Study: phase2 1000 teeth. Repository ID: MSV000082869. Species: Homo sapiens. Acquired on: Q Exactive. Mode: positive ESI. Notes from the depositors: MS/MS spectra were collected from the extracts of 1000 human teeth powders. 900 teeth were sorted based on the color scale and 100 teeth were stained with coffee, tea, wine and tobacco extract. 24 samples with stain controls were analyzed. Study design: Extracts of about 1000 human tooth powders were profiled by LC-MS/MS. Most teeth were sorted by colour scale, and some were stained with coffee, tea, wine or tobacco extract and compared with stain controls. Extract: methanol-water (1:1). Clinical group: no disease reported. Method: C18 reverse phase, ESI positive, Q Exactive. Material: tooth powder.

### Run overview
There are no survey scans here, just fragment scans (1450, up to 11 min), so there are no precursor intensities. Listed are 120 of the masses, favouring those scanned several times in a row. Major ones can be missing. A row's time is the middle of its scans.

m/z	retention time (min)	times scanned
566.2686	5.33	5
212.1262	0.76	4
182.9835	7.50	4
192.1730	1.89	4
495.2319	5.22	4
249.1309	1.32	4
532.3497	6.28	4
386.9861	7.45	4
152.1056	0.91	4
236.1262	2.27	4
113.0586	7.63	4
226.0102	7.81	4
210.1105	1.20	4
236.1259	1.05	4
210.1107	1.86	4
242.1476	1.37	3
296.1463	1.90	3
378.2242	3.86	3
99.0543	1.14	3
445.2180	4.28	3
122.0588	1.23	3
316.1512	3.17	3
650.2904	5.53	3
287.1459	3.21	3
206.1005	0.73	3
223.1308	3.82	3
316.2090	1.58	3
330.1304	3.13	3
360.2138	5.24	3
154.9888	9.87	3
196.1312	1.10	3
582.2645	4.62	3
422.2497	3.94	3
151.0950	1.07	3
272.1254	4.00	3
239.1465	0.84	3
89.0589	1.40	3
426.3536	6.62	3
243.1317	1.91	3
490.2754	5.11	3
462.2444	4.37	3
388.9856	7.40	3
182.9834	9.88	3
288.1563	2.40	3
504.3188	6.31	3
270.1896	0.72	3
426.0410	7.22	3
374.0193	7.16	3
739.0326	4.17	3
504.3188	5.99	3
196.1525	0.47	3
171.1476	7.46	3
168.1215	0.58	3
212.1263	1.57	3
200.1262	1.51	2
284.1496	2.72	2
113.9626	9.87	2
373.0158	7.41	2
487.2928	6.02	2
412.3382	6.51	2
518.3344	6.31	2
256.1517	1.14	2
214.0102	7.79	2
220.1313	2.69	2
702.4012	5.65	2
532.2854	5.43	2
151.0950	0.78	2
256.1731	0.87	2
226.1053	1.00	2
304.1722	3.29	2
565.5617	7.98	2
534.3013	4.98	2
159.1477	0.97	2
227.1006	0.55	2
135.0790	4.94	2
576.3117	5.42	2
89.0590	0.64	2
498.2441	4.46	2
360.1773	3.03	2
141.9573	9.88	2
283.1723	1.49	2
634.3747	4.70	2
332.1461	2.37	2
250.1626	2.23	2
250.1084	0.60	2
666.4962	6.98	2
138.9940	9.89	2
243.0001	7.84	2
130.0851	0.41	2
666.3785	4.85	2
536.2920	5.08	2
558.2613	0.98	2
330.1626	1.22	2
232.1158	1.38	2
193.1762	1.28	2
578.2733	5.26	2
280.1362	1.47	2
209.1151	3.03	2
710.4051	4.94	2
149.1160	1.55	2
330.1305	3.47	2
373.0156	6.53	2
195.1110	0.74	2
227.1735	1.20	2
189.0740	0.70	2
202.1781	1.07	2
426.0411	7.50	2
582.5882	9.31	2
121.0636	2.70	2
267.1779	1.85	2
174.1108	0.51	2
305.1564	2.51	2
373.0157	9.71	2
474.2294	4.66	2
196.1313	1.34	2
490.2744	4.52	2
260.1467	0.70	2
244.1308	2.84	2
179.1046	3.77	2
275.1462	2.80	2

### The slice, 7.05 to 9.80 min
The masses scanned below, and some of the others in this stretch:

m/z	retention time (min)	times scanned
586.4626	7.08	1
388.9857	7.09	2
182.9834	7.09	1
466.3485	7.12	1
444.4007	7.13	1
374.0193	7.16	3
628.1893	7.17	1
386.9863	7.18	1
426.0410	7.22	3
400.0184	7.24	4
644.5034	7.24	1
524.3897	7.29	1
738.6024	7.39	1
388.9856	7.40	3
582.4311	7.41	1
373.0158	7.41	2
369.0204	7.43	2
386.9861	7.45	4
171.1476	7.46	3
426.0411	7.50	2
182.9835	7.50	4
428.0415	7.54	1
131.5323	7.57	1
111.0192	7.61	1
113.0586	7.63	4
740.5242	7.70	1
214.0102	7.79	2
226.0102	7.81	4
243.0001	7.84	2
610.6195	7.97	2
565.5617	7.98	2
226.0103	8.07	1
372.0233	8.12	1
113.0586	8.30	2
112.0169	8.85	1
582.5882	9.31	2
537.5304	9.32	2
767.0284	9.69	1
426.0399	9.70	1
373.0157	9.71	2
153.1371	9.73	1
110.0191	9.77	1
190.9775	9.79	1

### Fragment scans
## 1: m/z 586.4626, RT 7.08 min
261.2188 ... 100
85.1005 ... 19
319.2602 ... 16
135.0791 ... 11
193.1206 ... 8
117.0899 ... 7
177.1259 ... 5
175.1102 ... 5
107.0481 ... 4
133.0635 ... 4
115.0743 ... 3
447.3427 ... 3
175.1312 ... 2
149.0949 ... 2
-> Ion formula probably C33H64NO7+.
Fragment ions: 85.1005 C6H13+; 117.0899 C6H13O2+; 135.0791 C9H11O+; 175.1102 C12H15O+; 177.1259 C12H17O+; 193.1206 C12H17O2+; 261.2188 C18H29O+; 319.2602 C21H35O2+

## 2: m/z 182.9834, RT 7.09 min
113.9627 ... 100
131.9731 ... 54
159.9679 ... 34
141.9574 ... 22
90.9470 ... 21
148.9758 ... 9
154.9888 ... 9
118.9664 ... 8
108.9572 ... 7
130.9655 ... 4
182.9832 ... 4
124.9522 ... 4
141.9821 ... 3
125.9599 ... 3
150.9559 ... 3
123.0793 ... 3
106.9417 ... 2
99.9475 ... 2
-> Likely inorganic or metal-containing ion.

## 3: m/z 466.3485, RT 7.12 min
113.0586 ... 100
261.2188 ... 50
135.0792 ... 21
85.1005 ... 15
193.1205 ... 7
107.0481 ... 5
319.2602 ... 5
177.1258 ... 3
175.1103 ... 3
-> The ion is C27H48NO5+. Class: Benzene and substituted derivatives.
Fragment ions: 85.1005 C6H13+; 107.0481 C7H7O+; 113.0586 C6H9O2+; 135.0792 C9H11O+; 193.1205 C12H17O2+; 261.2188 C18H29O+; 319.2602 C21H35O2+

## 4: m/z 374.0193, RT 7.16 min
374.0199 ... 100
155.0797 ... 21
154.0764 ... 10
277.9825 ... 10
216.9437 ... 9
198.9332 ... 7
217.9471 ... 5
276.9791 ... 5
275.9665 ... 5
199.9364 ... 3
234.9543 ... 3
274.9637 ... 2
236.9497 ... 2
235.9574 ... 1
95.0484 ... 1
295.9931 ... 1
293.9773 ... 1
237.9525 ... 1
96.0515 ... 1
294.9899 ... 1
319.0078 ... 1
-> Likely inorganic or metal-containing ion.

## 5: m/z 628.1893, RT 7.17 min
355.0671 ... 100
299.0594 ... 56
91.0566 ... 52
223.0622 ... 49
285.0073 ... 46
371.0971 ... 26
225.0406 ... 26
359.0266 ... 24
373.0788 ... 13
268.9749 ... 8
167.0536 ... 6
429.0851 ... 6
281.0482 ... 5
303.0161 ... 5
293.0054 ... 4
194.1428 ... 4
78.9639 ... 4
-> Likely siloxane background ion.

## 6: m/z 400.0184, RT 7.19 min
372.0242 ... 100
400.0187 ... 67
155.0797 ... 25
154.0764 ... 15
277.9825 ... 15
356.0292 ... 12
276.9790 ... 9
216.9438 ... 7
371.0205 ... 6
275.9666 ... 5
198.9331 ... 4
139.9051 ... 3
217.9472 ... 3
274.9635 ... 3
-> Neutral losses: CO to 372.0242, CO2 to 356.0292.

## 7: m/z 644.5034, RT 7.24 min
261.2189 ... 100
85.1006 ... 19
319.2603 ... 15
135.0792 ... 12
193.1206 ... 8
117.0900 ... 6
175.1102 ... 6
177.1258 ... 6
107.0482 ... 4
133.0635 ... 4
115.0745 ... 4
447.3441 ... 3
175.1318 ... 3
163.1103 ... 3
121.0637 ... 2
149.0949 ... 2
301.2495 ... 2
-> Tentative formulas, best first: C36H70NO8+ 0.85. Assuming C36H70NO8+: peaks explained: 319.2603 C21H35O2+, 261.2189 C18H29O+, 193.1206 C12H17O2+, 177.1258 C12H17O+, 175.1102 C12H15O+, 135.0792 C9H11O+, 117.0900 C6H13O2+, 107.0482 C7H7O+, 85.1006 C6H13+.

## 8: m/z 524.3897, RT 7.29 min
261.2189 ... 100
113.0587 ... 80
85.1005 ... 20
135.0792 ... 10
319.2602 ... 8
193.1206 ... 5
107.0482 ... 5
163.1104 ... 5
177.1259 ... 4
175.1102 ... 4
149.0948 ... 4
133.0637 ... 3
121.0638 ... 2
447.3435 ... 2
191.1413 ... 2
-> The ion is C30H54NO6+.
Fragment ions: 85.1005 C6H13+; 107.0482 C7H7O+; 113.0587 C6H9O2+; 135.0792 C9H11O+; 163.1104 C11H15O+; 175.1102 C12H15O+; 177.1259 C12H17O+; 193.1206 C12H17O2+; 261.2189 C18H29O+; 319.2602 C21H35O2+

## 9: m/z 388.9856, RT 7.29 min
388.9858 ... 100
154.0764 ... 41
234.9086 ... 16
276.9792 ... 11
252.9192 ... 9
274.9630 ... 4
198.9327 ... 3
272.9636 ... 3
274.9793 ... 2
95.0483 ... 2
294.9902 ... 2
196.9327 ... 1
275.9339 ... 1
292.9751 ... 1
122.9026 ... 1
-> Likely inorganic or metal-containing ion.

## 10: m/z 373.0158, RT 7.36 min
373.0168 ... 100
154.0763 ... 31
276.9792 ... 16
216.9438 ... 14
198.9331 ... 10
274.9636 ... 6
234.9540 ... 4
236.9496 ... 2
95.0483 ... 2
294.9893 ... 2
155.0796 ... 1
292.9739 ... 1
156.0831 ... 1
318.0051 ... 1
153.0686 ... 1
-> Likely inorganic or metal-containing ion.

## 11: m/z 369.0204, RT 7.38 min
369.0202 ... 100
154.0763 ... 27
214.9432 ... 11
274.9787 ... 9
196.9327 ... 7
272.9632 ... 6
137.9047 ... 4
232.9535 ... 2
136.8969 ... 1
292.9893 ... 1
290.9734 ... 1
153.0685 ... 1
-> Likely inorganic or metal-containing ion.

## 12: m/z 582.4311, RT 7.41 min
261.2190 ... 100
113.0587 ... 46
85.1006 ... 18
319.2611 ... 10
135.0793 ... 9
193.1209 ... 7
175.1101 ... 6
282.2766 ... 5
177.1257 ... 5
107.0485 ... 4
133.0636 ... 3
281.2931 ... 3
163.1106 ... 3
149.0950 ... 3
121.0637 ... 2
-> Ion formula probably C33H60NO7+.
Fragment ions: 85.1006 C6H13+; 113.0587 C6H9O2+; 135.0793 C9H11O+; 175.1101 C12H15O+; 177.1257 C12H17O+; 193.1209 C12H17O2+; 261.2190 C18H29O+; 282.2766 C18H36NO+; 319.2611 C21H35O2+

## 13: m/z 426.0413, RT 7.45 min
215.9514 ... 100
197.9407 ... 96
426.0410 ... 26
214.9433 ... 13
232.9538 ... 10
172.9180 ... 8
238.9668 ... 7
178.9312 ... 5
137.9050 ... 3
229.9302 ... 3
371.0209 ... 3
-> Likely inorganic or metal-containing ion.

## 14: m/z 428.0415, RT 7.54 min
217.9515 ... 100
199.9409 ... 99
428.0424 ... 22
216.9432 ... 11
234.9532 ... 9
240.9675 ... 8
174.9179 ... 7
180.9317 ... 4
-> Likely inorganic or metal-containing ion.

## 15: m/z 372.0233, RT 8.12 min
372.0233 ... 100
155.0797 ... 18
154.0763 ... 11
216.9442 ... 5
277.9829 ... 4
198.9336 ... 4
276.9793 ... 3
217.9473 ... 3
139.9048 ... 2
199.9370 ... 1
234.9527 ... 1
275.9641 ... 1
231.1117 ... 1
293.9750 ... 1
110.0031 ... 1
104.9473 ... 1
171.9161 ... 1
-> Likely inorganic or metal-containing ion.

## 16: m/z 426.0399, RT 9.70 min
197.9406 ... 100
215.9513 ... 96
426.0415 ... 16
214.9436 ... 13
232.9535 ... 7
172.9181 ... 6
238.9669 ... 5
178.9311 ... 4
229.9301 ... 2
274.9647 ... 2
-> Likely inorganic or metal-containing ion.

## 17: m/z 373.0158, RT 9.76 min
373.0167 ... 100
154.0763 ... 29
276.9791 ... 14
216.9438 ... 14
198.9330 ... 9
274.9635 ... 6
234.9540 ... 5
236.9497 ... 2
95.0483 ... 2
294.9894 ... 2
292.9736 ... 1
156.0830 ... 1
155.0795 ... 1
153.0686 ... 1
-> Likely inorganic or metal-containing ion.

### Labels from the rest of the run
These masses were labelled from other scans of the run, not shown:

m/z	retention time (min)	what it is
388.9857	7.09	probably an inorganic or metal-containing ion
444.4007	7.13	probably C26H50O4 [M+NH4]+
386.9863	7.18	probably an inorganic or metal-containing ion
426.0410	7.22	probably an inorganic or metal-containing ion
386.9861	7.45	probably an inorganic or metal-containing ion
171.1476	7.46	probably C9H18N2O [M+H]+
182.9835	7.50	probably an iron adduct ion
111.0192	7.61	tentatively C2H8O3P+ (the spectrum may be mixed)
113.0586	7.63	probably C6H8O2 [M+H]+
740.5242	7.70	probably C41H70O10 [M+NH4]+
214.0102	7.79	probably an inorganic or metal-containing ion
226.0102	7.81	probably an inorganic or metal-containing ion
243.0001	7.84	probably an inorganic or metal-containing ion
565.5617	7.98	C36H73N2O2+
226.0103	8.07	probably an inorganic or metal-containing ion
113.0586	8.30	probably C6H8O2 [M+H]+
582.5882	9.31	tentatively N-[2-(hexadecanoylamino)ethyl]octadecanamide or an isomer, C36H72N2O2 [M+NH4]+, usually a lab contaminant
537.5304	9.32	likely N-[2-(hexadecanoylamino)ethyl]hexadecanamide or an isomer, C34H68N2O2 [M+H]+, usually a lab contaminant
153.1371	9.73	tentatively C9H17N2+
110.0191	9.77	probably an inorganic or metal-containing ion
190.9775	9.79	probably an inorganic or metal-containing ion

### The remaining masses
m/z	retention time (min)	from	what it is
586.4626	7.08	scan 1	tentatively C33H64NO7+
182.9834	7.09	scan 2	probably an inorganic or metal-containing ion
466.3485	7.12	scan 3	C27H48NO5+
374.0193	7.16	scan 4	probably an inorganic or metal-containing ion
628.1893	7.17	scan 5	probably a siloxane background ion
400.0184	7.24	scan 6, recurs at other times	unknown (perhaps background, or a peak's tail)
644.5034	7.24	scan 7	unknown
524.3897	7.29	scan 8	C30H54NO6+
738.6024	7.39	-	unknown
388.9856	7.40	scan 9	probably an inorganic or metal-containing ion
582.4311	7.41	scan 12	tentatively C33H60NO7+
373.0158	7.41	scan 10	probably an inorganic or metal-containing ion
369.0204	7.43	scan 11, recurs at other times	probably an inorganic or metal-containing ion (perhaps background, or a peak's tail)
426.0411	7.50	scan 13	probably an inorganic or metal-containing ion
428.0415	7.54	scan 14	probably an inorganic or metal-containing ion
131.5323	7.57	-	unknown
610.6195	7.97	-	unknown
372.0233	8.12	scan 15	probably an inorganic or metal-containing ion
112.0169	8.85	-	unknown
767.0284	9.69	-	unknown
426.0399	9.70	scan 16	probably an inorganic or metal-containing ion
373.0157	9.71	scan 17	probably an inorganic or metal-containing ion